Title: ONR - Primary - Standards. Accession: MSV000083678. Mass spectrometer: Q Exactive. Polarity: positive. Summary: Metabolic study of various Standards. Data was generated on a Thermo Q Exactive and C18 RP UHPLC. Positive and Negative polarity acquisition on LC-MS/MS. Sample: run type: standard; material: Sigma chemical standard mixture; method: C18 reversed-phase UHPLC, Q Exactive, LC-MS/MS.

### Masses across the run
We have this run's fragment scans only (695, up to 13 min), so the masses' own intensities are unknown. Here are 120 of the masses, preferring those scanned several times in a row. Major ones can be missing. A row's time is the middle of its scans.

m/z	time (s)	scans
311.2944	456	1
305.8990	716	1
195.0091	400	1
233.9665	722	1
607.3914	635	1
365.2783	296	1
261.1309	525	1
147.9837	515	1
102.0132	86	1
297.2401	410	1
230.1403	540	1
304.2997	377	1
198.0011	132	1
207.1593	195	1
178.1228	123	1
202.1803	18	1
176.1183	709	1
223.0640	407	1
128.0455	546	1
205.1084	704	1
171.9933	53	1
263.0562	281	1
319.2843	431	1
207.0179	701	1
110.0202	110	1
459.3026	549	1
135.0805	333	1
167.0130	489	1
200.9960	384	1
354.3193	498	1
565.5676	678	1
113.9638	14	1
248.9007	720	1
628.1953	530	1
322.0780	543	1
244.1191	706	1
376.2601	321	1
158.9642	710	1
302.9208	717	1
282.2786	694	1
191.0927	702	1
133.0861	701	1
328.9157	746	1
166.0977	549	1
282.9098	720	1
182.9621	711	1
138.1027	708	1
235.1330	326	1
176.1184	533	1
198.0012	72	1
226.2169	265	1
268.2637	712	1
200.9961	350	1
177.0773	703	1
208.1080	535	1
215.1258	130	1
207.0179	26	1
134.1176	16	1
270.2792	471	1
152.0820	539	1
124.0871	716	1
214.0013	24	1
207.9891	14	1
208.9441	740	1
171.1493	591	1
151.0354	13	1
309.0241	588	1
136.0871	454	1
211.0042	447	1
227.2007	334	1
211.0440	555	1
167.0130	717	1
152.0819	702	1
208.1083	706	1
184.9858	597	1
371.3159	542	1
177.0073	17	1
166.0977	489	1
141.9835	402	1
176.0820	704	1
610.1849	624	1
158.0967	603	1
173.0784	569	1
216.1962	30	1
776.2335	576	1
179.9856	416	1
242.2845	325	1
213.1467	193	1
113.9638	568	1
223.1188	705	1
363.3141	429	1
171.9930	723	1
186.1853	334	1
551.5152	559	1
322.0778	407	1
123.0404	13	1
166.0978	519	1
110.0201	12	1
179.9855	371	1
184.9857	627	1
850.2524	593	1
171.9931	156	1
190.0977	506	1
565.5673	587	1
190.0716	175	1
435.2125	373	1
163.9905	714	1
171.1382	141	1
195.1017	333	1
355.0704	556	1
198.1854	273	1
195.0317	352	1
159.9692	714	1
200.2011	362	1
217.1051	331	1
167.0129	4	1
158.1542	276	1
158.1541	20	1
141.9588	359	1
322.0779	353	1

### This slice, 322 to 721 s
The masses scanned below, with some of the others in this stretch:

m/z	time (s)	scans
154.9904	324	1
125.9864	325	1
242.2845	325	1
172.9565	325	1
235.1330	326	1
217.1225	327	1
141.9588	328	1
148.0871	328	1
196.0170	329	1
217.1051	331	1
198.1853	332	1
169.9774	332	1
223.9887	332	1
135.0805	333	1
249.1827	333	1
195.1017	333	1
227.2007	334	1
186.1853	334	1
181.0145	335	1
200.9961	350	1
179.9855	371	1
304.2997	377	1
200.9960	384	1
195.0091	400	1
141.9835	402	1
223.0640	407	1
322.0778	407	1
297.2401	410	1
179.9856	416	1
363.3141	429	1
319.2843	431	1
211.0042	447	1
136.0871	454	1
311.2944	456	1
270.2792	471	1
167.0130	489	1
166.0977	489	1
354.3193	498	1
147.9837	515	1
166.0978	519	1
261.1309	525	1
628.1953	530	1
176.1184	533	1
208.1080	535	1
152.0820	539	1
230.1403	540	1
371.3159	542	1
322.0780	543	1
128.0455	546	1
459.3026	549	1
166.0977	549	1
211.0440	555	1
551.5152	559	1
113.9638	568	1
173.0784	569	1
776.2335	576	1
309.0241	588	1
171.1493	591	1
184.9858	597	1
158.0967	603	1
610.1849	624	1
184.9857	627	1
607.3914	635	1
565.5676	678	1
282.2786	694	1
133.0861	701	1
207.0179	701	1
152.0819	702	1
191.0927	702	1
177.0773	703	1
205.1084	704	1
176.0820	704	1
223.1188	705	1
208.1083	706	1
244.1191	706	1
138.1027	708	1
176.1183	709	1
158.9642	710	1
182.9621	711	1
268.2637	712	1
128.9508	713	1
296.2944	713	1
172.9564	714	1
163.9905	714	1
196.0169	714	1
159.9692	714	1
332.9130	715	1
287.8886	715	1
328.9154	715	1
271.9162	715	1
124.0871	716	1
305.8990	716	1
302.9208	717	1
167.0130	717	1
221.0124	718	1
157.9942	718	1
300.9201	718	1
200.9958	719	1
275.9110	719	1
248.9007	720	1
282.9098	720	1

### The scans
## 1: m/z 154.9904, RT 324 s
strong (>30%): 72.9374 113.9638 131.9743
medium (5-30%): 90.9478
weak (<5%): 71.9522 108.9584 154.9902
Likely inorganic or metal-containing ion.

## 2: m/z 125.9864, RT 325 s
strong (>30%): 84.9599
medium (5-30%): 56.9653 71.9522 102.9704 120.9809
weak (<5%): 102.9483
Reads as calcium adduct ion (CaC3H4NO2+).

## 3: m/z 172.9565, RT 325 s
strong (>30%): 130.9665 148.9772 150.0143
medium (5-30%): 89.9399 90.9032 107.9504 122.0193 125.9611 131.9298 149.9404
Likely inorganic or metal-containing ion.

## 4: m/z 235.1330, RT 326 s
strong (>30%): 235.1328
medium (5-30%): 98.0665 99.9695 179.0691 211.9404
Losses from the precursor: C4H8 to 179.0691. The ion is C14H19O3+. This scan alone may not settle the call.

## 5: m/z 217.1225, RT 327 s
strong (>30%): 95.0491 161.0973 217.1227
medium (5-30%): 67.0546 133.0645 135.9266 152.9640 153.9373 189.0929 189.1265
Losses from the precursor: CO to 189.1265. The ion is C14H17O2+. This scan alone may not settle the call.

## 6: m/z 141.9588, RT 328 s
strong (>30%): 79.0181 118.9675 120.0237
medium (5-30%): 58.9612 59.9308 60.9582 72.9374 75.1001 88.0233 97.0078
Likely inorganic or metal-containing ion.

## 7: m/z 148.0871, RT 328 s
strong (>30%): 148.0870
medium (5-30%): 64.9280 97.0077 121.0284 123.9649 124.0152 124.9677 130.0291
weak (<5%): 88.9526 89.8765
Ion formula probably C8H10N3+. This spectrum alone may not be enough to confirm it.

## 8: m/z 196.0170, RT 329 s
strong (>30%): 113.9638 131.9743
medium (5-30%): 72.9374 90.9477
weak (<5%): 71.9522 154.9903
Likely inorganic or metal-containing ion.

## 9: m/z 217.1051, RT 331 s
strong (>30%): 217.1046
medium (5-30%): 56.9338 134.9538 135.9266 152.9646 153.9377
Likely inorganic or metal-containing ion. This scan alone may not settle the call.

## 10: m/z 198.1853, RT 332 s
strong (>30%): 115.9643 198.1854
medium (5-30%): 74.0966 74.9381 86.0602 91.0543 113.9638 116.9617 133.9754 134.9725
Ion formula probably C12H24NO+. This spectrum alone may not be enough to confirm it. Much of the strong signal is not assigned to this ion.

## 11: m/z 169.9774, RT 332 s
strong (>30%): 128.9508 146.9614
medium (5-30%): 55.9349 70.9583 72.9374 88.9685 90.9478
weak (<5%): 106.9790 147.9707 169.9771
Likely inorganic or metal-containing ion.

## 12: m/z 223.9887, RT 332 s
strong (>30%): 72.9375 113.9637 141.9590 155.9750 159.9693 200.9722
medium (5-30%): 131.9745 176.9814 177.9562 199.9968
Likely inorganic or metal-containing ion.

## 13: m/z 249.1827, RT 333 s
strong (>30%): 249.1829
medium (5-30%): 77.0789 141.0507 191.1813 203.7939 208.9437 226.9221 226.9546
The ion is C14H26NaO2+. Another ion of the same compound would help confirm this.

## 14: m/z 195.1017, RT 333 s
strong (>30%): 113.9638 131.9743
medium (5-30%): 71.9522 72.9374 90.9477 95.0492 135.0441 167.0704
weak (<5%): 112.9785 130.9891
Losses from the precursor: C2H4 to 167.0704. Fragment formulas: 167.0704 C9H11O3+, 135.0441 C8H7O2+, 95.0492 C6H7O+. Ion C11H15O3+, likely [M+H]+ of C11H14O3; structure open. Much of the strong signal is not assigned to this ion.

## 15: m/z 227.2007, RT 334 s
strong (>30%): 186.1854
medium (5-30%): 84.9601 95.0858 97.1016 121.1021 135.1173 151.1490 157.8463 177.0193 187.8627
Ion formula probably C14H27O2+. This scan alone may not settle the call. Much of the strong signal is not assigned to this ion.

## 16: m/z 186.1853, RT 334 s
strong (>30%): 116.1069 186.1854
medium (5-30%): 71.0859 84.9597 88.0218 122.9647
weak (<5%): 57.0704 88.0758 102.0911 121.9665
Ion C11H24NO+, likely [M+H]+ of C11H23NO; structure open. This scan alone may not settle the call.
Structure candidates for C11H23NO [M+H]+, most likely first: CCC(C)CNC(=O)C(C)C(C)C (in silico): 0.11 | N-[(2S)-2-methylbutyl]hexanamide, CCCCCC(=O)NCC(C)CC: 0.07 | 3-methyl-N-(2-methylbutyl)pentanamide, CCC(C)CNC(=O)CC(C)CC: 0.07 | N-pentylhexanamide, CCCCCNC(=O)CCCCC: 0.06 | not listed: 0.69

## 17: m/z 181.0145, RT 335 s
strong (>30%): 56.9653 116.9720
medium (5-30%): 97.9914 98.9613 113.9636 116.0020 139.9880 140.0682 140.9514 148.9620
Likely inorganic or metal-containing ion.

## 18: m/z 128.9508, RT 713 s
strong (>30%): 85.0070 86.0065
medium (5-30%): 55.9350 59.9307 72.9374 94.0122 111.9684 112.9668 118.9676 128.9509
Likely inorganic or metal-containing ion. This scan alone may not settle the call.

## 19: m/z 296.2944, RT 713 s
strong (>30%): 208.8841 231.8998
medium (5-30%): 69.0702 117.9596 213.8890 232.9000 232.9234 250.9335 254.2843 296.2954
Losses from the precursor: C2H2O to 254.2843. Ion formula probably C19H38NO+. This spectrum alone may not be enough to confirm it. Much of the strong signal is not assigned to this ion.

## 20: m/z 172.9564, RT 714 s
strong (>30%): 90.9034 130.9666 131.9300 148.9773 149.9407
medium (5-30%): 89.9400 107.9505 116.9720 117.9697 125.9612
Likely inorganic or metal-containing ion.

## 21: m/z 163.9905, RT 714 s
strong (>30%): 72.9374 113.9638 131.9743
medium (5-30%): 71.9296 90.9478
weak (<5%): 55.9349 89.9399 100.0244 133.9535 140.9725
Likely inorganic or metal-containing ion.

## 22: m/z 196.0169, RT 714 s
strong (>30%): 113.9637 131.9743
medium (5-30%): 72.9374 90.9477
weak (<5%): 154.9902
Likely inorganic or metal-containing ion.

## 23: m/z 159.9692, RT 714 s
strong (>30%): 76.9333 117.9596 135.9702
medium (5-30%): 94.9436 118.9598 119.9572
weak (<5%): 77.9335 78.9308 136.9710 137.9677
Likely inorganic or metal-containing ion.

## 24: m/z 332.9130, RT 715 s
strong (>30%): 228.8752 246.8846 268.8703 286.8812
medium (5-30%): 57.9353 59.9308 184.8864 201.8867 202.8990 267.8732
Likely inorganic or metal-containing ion.

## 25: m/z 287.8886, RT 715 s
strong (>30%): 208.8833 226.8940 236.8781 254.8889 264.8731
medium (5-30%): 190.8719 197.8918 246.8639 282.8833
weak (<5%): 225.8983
Likely inorganic or metal-containing ion.

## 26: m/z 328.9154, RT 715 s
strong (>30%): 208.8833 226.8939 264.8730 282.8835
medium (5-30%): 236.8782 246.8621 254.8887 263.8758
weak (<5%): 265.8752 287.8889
Likely inorganic or metal-containing ion.

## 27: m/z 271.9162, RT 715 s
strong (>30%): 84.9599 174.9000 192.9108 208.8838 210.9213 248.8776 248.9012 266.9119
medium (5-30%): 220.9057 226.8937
Likely inorganic or metal-containing ion.

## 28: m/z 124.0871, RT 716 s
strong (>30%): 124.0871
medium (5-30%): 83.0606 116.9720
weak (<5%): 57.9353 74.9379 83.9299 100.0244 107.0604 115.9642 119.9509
Losses from the precursor: NH3 to 107.0604. Fragments: 107.0604 C6H7N2+, 83.0606 C4H7N2+. The ion is C6H10N3+.

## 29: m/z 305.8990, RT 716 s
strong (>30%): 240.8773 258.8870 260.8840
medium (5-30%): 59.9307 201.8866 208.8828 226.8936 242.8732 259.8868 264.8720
Likely inorganic or metal-containing ion.

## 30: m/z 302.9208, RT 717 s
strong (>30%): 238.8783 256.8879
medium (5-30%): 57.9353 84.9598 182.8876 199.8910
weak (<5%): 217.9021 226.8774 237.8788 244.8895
Likely inorganic or metal-containing ion.

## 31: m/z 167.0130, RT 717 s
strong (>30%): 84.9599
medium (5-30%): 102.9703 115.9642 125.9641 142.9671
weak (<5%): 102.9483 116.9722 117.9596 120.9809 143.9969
Likely inorganic or metal-containing ion.

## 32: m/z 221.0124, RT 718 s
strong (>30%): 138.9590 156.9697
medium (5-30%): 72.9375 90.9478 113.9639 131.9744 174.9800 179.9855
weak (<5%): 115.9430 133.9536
Likely inorganic or metal-containing ion.

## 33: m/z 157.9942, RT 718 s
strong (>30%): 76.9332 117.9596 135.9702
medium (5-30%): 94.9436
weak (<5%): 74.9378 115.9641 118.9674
Likely inorganic or metal-containing ion.

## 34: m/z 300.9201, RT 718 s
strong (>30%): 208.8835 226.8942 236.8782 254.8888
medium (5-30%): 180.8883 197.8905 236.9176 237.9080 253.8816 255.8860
Likely inorganic or metal-containing ion.

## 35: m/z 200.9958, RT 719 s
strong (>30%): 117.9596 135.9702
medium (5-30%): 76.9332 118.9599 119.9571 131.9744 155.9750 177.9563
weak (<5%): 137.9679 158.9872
Likely inorganic or metal-containing ion.

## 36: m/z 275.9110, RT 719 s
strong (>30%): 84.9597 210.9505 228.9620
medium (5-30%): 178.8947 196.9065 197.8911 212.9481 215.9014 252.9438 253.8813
Likely inorganic or metal-containing ion.

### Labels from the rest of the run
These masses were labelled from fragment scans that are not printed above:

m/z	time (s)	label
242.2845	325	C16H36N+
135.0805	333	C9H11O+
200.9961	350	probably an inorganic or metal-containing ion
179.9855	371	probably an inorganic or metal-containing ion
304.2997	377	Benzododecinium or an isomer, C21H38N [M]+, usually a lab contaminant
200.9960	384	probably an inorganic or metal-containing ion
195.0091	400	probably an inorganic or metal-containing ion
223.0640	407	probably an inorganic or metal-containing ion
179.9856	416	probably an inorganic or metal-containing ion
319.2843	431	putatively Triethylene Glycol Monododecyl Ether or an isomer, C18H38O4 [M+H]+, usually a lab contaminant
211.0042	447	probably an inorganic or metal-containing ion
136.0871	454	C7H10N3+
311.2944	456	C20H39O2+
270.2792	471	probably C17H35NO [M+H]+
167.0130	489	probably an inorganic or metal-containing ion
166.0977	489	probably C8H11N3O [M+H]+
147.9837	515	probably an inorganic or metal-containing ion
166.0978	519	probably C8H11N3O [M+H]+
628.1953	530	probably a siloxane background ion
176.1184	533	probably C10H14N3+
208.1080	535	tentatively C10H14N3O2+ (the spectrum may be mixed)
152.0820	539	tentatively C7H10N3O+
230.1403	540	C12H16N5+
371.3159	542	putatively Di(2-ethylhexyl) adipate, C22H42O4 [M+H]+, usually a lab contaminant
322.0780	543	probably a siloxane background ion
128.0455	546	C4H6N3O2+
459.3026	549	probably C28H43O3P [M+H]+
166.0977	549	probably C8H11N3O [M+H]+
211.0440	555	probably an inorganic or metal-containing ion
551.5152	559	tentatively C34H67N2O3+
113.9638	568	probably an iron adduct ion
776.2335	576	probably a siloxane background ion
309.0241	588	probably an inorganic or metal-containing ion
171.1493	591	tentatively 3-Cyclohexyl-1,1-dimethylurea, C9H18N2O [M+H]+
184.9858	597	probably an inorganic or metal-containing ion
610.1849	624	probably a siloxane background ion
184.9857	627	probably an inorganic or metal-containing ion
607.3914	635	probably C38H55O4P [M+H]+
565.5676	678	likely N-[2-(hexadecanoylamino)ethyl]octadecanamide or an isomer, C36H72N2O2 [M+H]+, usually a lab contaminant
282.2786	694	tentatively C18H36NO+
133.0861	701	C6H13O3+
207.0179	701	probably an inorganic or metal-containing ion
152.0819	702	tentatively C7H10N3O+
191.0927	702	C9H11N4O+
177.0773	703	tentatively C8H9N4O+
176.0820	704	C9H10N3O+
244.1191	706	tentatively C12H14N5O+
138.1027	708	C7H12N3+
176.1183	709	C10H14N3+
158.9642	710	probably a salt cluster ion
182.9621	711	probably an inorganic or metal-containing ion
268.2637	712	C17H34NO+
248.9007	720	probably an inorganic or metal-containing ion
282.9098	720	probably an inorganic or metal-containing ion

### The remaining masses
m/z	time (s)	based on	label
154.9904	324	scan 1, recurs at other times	probably an inorganic or metal-containing ion (perhaps background, or a peak's tail)
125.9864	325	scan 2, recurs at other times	probably a calcium adduct ion (perhaps background, or a peak's tail)
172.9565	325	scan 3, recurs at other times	probably an inorganic or metal-containing ion (perhaps background, or a peak's tail)
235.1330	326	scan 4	probably C14H19O3+
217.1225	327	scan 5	probably C14H17O2+
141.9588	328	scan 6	probably an inorganic or metal-containing ion
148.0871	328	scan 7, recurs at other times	tentatively C8H10N3+ (perhaps background, or a peak's tail)
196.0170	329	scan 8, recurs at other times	probably an inorganic or metal-containing ion (perhaps background, or a peak's tail)
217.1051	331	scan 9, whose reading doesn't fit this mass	unassigned
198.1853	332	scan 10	tentatively C12H24NO+ (the spectrum may be mixed)
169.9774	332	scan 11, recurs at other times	probably an inorganic or metal-containing ion (perhaps background, or a peak's tail)
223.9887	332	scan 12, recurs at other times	probably an inorganic or metal-containing ion (perhaps background, or a peak's tail)
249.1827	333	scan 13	probably C14H26NaO2+
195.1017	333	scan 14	probably C11H14O3 [M+H]+ (the spectrum may be mixed)
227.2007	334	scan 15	tentatively C14H27O2+ (the spectrum may be mixed)
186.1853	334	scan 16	probably C11H23NO [M+H]+
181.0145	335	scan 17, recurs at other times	probably an inorganic or metal-containing ion (perhaps background, or a peak's tail)
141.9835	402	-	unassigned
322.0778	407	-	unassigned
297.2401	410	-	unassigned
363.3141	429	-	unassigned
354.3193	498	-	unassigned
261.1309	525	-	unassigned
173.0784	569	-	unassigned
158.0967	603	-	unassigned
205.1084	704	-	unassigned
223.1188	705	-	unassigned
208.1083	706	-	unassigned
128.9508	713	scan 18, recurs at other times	probably an inorganic or metal-containing ion (perhaps background, or a peak's tail)
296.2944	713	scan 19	tentatively C19H38NO+ (the spectrum may be mixed)
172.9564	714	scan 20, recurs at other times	probably an inorganic or metal-containing ion (perhaps background, or a peak's tail)
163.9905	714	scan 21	probably an inorganic or metal-containing ion
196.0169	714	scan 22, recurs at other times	probably an inorganic or metal-containing ion (perhaps background, or a peak's tail)
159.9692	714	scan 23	probably an inorganic or metal-containing ion
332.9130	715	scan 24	probably an inorganic or metal-containing ion
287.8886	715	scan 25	probably an inorganic or metal-containing ion
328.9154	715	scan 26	probably an inorganic or metal-containing ion
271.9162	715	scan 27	probably an inorganic or metal-containing ion
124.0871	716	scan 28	probably C6H10N3+
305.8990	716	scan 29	probably an inorganic or metal-containing ion
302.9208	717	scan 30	probably an inorganic or metal-containing ion
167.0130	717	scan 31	probably an inorganic or metal-containing ion
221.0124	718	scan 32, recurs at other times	probably an inorganic or metal-containing ion (perhaps background, or a peak's tail)
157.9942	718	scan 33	probably an inorganic or metal-containing ion
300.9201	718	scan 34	probably an inorganic or metal-containing ion
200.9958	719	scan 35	probably an inorganic or metal-containing ion
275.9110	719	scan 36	probably an inorganic or metal-containing ion